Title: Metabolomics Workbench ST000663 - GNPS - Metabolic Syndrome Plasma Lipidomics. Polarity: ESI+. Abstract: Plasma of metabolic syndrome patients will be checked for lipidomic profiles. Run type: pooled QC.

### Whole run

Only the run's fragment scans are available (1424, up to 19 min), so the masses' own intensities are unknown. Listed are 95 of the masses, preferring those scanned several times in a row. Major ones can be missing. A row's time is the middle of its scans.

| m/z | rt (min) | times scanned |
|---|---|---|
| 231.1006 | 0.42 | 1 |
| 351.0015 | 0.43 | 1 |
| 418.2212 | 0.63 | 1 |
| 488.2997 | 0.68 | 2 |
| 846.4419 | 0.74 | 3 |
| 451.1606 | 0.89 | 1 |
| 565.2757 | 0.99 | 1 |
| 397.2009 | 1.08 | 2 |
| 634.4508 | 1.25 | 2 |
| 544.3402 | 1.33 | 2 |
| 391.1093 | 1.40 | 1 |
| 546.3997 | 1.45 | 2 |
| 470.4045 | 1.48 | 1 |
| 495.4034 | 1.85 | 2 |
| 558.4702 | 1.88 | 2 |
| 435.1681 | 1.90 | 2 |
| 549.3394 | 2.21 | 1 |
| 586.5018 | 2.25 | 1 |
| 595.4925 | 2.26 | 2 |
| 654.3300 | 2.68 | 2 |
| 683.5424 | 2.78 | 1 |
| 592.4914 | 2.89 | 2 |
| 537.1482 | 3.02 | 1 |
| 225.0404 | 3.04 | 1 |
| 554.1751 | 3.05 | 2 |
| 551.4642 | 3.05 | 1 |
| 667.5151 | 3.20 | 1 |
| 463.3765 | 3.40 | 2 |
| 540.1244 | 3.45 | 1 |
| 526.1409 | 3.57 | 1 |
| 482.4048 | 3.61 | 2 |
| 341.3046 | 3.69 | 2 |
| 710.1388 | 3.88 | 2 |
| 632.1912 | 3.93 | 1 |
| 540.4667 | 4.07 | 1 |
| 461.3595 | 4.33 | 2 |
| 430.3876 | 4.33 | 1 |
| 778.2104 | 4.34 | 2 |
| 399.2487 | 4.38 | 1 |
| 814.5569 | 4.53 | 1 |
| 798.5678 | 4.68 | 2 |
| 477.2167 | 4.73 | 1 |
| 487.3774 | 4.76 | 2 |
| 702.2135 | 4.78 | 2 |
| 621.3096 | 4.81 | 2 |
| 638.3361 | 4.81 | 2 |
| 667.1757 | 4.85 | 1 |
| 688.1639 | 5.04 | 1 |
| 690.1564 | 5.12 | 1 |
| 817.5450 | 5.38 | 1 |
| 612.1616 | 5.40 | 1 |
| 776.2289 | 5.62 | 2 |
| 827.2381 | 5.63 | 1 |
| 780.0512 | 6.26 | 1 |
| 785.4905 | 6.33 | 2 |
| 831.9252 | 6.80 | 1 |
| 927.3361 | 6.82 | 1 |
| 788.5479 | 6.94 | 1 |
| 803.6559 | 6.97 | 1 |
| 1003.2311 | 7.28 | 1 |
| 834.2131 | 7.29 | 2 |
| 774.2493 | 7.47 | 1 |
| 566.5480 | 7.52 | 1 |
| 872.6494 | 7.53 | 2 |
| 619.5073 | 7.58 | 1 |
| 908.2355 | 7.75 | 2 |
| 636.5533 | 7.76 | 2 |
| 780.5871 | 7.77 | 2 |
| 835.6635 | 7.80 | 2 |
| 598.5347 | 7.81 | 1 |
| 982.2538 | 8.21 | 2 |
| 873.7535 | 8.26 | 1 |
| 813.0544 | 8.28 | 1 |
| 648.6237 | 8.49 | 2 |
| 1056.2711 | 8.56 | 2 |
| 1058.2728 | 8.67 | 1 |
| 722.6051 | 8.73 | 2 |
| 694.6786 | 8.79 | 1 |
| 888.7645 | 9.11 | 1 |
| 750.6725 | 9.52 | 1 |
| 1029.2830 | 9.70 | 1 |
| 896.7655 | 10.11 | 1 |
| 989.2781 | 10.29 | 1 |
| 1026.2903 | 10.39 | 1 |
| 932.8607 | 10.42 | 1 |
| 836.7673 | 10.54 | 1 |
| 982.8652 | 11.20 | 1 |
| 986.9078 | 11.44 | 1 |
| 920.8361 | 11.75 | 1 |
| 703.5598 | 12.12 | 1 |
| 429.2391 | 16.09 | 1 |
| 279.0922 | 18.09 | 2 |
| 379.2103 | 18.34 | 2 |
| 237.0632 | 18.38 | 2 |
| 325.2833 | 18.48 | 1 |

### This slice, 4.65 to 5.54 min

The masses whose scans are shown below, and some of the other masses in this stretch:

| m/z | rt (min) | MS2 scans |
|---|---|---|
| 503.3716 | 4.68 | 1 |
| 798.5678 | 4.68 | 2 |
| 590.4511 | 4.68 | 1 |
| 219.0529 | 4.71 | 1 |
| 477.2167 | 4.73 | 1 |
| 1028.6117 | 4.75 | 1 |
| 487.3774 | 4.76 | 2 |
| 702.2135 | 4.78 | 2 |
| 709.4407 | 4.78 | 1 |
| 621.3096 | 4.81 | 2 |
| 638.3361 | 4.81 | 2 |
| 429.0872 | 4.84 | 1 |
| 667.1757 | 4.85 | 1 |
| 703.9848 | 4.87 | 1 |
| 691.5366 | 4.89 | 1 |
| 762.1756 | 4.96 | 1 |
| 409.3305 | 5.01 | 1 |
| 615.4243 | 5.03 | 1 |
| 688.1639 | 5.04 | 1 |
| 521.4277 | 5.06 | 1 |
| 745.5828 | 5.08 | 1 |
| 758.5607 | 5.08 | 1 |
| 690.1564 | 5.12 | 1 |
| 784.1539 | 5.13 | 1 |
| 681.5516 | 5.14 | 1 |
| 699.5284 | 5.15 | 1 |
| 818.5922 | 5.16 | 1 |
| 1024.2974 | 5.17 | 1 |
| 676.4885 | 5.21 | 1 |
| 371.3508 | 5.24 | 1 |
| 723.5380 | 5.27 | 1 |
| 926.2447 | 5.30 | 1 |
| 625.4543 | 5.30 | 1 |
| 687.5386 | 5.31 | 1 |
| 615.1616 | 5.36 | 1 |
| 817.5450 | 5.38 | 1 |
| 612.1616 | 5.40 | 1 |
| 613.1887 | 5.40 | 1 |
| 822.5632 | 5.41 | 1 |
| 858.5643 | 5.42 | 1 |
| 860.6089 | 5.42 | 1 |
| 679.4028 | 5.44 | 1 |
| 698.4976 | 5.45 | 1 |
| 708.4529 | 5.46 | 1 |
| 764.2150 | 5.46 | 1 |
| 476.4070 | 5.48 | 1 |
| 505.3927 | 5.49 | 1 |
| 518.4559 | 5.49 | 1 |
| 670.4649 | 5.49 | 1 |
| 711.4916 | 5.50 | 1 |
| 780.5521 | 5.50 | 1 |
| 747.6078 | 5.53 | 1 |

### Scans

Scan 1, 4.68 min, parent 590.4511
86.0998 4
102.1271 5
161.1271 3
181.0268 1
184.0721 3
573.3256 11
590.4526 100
Best ion formula, uncertain: C32H65NO6P+.

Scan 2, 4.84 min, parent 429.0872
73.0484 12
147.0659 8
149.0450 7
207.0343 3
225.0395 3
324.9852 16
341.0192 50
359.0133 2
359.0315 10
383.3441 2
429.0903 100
Likely siloxane background ion. Confidence 0.95.

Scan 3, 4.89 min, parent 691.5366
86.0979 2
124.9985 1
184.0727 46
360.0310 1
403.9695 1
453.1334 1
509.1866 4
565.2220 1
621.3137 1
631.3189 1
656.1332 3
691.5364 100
Candidate ion formulas, none certain: C37H76N2O7P+ 0.09. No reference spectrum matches.

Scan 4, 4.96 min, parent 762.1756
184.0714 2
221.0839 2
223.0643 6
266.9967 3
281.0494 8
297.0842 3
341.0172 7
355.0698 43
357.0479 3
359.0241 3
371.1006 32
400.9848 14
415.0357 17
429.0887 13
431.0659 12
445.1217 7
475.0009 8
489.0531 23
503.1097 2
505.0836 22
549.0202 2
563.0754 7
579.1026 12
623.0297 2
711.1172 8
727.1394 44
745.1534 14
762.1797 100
Neutral losses: NH3 to 745.1534, H2O + NH3 to 727.1394. Formula: undetermined. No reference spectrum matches.

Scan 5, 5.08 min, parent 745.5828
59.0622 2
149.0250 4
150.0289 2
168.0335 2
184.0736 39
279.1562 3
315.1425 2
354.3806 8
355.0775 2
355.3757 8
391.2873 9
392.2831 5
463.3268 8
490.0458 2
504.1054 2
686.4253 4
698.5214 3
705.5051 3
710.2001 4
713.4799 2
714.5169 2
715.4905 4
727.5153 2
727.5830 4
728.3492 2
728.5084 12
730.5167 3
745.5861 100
Likely the lipid SM 36:2;O3 (C41H81N2O7P, [M+H]+). Confidence 0.76.
Peak assignments: 745.5861 = precursor | 184.0736 = C5H15NO4P+

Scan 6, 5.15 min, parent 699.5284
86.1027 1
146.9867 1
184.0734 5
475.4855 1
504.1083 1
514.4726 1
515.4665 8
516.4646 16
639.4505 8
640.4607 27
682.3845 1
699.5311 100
Best ion formula, uncertain: C37H75N2NaO6P+. What was isolated is the M+2 isotope of that ion.

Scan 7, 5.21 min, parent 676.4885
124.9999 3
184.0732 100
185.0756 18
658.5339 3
[M+H]+ of PC 28:1, C36H70NO8P (rule-based lipid annotation). Only the total of carbons and double bonds is known.
Peak assignments: 184.0732 = C5H15NO4P+

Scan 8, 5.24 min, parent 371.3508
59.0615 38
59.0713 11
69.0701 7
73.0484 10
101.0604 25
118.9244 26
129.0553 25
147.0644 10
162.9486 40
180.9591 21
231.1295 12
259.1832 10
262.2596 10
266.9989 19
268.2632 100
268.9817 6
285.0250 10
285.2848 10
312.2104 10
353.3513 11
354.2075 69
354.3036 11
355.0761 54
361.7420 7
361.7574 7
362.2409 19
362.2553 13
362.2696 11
Low-mass fragments fit 129.0553 C6H9O3+, 101.0604 C5H9O2+, 69.0701 C5H9+, 59.0615 C2H7N2+. Formula: undetermined. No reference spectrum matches.

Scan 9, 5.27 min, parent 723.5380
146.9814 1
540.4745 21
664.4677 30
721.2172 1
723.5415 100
A weak lead: SM 34:2;O2, C39H77N2O6P, [M+Na]+. Confidence 0.56.
Peak assignments: 723.5415 = precursor | 664.4677 = C36H68NNaO6P+ (loss of C3H9N)

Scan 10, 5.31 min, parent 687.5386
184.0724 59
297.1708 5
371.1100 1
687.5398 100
Likely the lipid SM 33:2;O2 (C38H75N2O6P, [M+H]+). Confidence 0.82.
Peak assignments: 687.5398 = precursor | 184.0724 = C5H15NO4P+

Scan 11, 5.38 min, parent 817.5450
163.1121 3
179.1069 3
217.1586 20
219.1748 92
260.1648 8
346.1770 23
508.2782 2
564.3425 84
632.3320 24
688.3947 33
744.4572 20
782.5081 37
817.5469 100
C48H73N4O7+; most likely C48H69N3O7 as [M+NH4]+. No structure assigned. Confidence 0.74. Class: Benzene and substituted derivatives.
Peak assignments: 817.5469 = precursor | 782.5081 = C48H68N3O6+ (loss of H2O + NH3) | 744.4572 = C44H62N3O7+ (loss of C4H11N) | 688.3947 = C40H54N3O7+ (loss of C8H19N) | 632.3320 = C36H46N3O7+ (loss of C12H27N) | 564.3425 = C33H46N3O5+ | 346.1770 = C18H24N3O4+ | 260.1648 = C16H22NO2+ | 219.1748 = C15H23O+ | 217.1586 = C15H21O+
Chance of each structure for C48H69N3O7 [M+NH4]+: CC(C)(C)c1cc(Cn2c(=O)n(Cc3cc(C(C)(C)C)c(O)c(C(C)(C)C)c3)c(=O)n(C(O)c3cc(C(C)(C)C)c(O)c(C(C)(C)C)c3)c2=O)cc(C(C)(C)C)c1O (in silico): 0.12 | CC(C)(C)c1cc(Cn2c(=O)n(Cc3cc(C(C)(C)C)c(O)c(C(C)(C)C)c3)c(=O)n(Cc3cc(C(C)(C)C)c(O)c(C(C)(C)CO)c3)c2=O)cc(C(C)(C)C)c1O (in silico): 0.04 | other: 0.84

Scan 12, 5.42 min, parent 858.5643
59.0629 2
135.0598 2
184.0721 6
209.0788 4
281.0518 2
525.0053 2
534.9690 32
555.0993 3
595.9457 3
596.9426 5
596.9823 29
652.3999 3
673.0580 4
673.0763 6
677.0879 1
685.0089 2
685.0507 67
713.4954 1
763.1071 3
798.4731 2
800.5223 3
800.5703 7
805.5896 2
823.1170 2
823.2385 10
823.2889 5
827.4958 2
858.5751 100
Best ion formula, uncertain: C50H76N5O7+. Another ion of the same compound would help confirm this.

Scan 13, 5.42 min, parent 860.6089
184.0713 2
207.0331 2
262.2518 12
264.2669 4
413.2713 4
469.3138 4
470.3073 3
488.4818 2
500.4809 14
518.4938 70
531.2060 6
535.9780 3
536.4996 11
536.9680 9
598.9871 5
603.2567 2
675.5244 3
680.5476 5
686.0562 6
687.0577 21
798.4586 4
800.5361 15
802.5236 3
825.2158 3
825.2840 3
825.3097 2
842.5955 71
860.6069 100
A weak lead: Hex2Cer 34:2;O2, C46H85NO13, [M+H]+. Confidence 0.79.
Peak assignments: 860.6069 = precursor | 842.5955 = C46H84NO12+ (loss of H2O) | 680.5476 = C40H74NO7+ (loss of C6H12O6) | 518.4938 = C34H64NO2+ | 470.3073 = C32H40NO2+ | 262.2518 = C18H32N+

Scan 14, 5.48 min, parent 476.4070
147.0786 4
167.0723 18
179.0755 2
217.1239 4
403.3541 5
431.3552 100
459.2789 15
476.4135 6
Candidate ion formulas, none certain: C30H54NO3+ 0.47. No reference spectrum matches.

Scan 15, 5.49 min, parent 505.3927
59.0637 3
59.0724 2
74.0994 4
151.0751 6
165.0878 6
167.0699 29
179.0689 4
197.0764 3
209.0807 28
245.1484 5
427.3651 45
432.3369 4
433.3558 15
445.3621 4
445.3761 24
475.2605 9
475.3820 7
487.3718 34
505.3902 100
Neutral losses: CH2O to 475.3820, C2H4O2 to 445.3761. Formula: undetermined. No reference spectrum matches.

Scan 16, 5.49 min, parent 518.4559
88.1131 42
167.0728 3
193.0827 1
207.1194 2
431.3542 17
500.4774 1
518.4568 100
Candidate ion formulas, none certain: C33H60NO3+ 0.65. Top candidate: [M+H]+ of C33H59NO3. Assuming C33H60NO3+: fragment formulas: 431.3542 C28H47O3+, 88.1131 C5H14N+. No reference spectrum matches.

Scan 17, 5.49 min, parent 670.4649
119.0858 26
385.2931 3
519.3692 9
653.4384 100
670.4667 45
C40H64NO7+; most likely C40H60O7 as [M+NH4]+. No structure assigned. Confidence 0.79.
Peak assignments: 670.4667 = precursor | 653.4384 = C40H61O7+ (loss of NH3) | 519.3692 = C31H51O6+ (loss of C9H13NO) | 119.0858 = C9H11+

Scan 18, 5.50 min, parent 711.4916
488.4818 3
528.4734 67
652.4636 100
Best ion formula, uncertain: C42H67N2O7+. Another ion of the same compound would help confirm this.

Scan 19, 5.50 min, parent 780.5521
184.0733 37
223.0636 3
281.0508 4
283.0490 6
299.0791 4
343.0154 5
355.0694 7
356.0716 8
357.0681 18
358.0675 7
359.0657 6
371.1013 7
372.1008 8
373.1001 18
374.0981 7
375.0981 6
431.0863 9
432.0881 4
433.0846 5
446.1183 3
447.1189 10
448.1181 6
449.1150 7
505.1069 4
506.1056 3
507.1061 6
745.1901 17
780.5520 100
Lipid: PC 36:5 (C44H78NO8P, [M+H]+).
Peak assignments: 780.5520 = precursor | 375.0981 = C19H20O6P+ | 299.0791 = C16H13NO5+• | 184.0733 = C5H15NO4P+

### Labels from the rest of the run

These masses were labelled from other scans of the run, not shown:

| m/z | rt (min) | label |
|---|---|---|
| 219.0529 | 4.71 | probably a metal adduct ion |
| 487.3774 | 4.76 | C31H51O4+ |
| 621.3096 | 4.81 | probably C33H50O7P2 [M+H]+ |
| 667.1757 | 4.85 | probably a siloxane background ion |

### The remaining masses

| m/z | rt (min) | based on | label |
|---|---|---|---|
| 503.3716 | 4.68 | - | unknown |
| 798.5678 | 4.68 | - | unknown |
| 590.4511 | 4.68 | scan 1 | tentatively C32H65NO6P+ |
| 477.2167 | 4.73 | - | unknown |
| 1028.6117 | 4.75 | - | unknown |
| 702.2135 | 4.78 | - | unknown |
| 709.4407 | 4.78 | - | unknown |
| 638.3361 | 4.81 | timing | probably [M+NH4]+ of the molecule that gives 621.3096 (C33H50O7P2) |
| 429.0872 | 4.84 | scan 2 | probably a siloxane background ion |
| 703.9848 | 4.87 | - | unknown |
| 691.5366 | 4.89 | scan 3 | unknown |
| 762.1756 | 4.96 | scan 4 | unknown |
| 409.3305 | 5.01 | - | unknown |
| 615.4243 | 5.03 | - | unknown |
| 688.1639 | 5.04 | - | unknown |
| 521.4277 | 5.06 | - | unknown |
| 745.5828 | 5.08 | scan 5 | likely SM 36:2;O3, C41H81N2O7P [M+H]+ |
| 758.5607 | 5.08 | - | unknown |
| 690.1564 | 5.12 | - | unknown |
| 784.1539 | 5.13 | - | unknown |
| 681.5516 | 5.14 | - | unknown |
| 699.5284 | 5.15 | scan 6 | perhaps an isotope peak of C37H75N2NaO6P+ |
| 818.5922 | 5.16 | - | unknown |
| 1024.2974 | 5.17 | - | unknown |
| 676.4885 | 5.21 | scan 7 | PC 28:1, C36H70NO8P [M+H]+ |
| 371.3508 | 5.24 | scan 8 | unknown |
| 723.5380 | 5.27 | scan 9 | tentatively SM 34:2;O2, C39H77N2O6P [M+Na]+ |
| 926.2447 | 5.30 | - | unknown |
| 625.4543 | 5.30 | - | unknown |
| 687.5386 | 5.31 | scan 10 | likely SM 33:2;O2, C38H75N2O6P [M+H]+ |
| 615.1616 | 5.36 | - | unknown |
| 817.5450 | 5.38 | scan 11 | probably C48H69N3O7 [M+NH4]+ |
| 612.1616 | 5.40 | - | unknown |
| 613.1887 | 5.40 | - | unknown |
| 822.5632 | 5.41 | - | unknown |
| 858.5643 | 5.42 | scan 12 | tentatively C50H76N5O7+ |
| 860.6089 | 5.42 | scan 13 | tentatively Hex2Cer 34:2;O2, C46H85NO13 [M+H]+ |
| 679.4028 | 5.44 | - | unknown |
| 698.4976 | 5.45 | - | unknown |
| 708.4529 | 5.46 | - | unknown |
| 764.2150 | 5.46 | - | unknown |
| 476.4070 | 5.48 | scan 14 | unknown |
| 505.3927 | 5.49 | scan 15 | unknown |
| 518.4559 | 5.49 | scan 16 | unknown |
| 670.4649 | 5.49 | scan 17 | probably C40H60O7 [M+NH4]+ |
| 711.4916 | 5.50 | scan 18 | tentatively C42H67N2O7+ |
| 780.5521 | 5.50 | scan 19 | PC 36:5, C44H78NO8P [M+H]+ |
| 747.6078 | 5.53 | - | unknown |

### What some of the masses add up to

- At 4.81 min, 2 masses probably come from one molecule, C33H50O7P2: 621.3096 [M+H]+ and 638.3361 [M+NH4]+.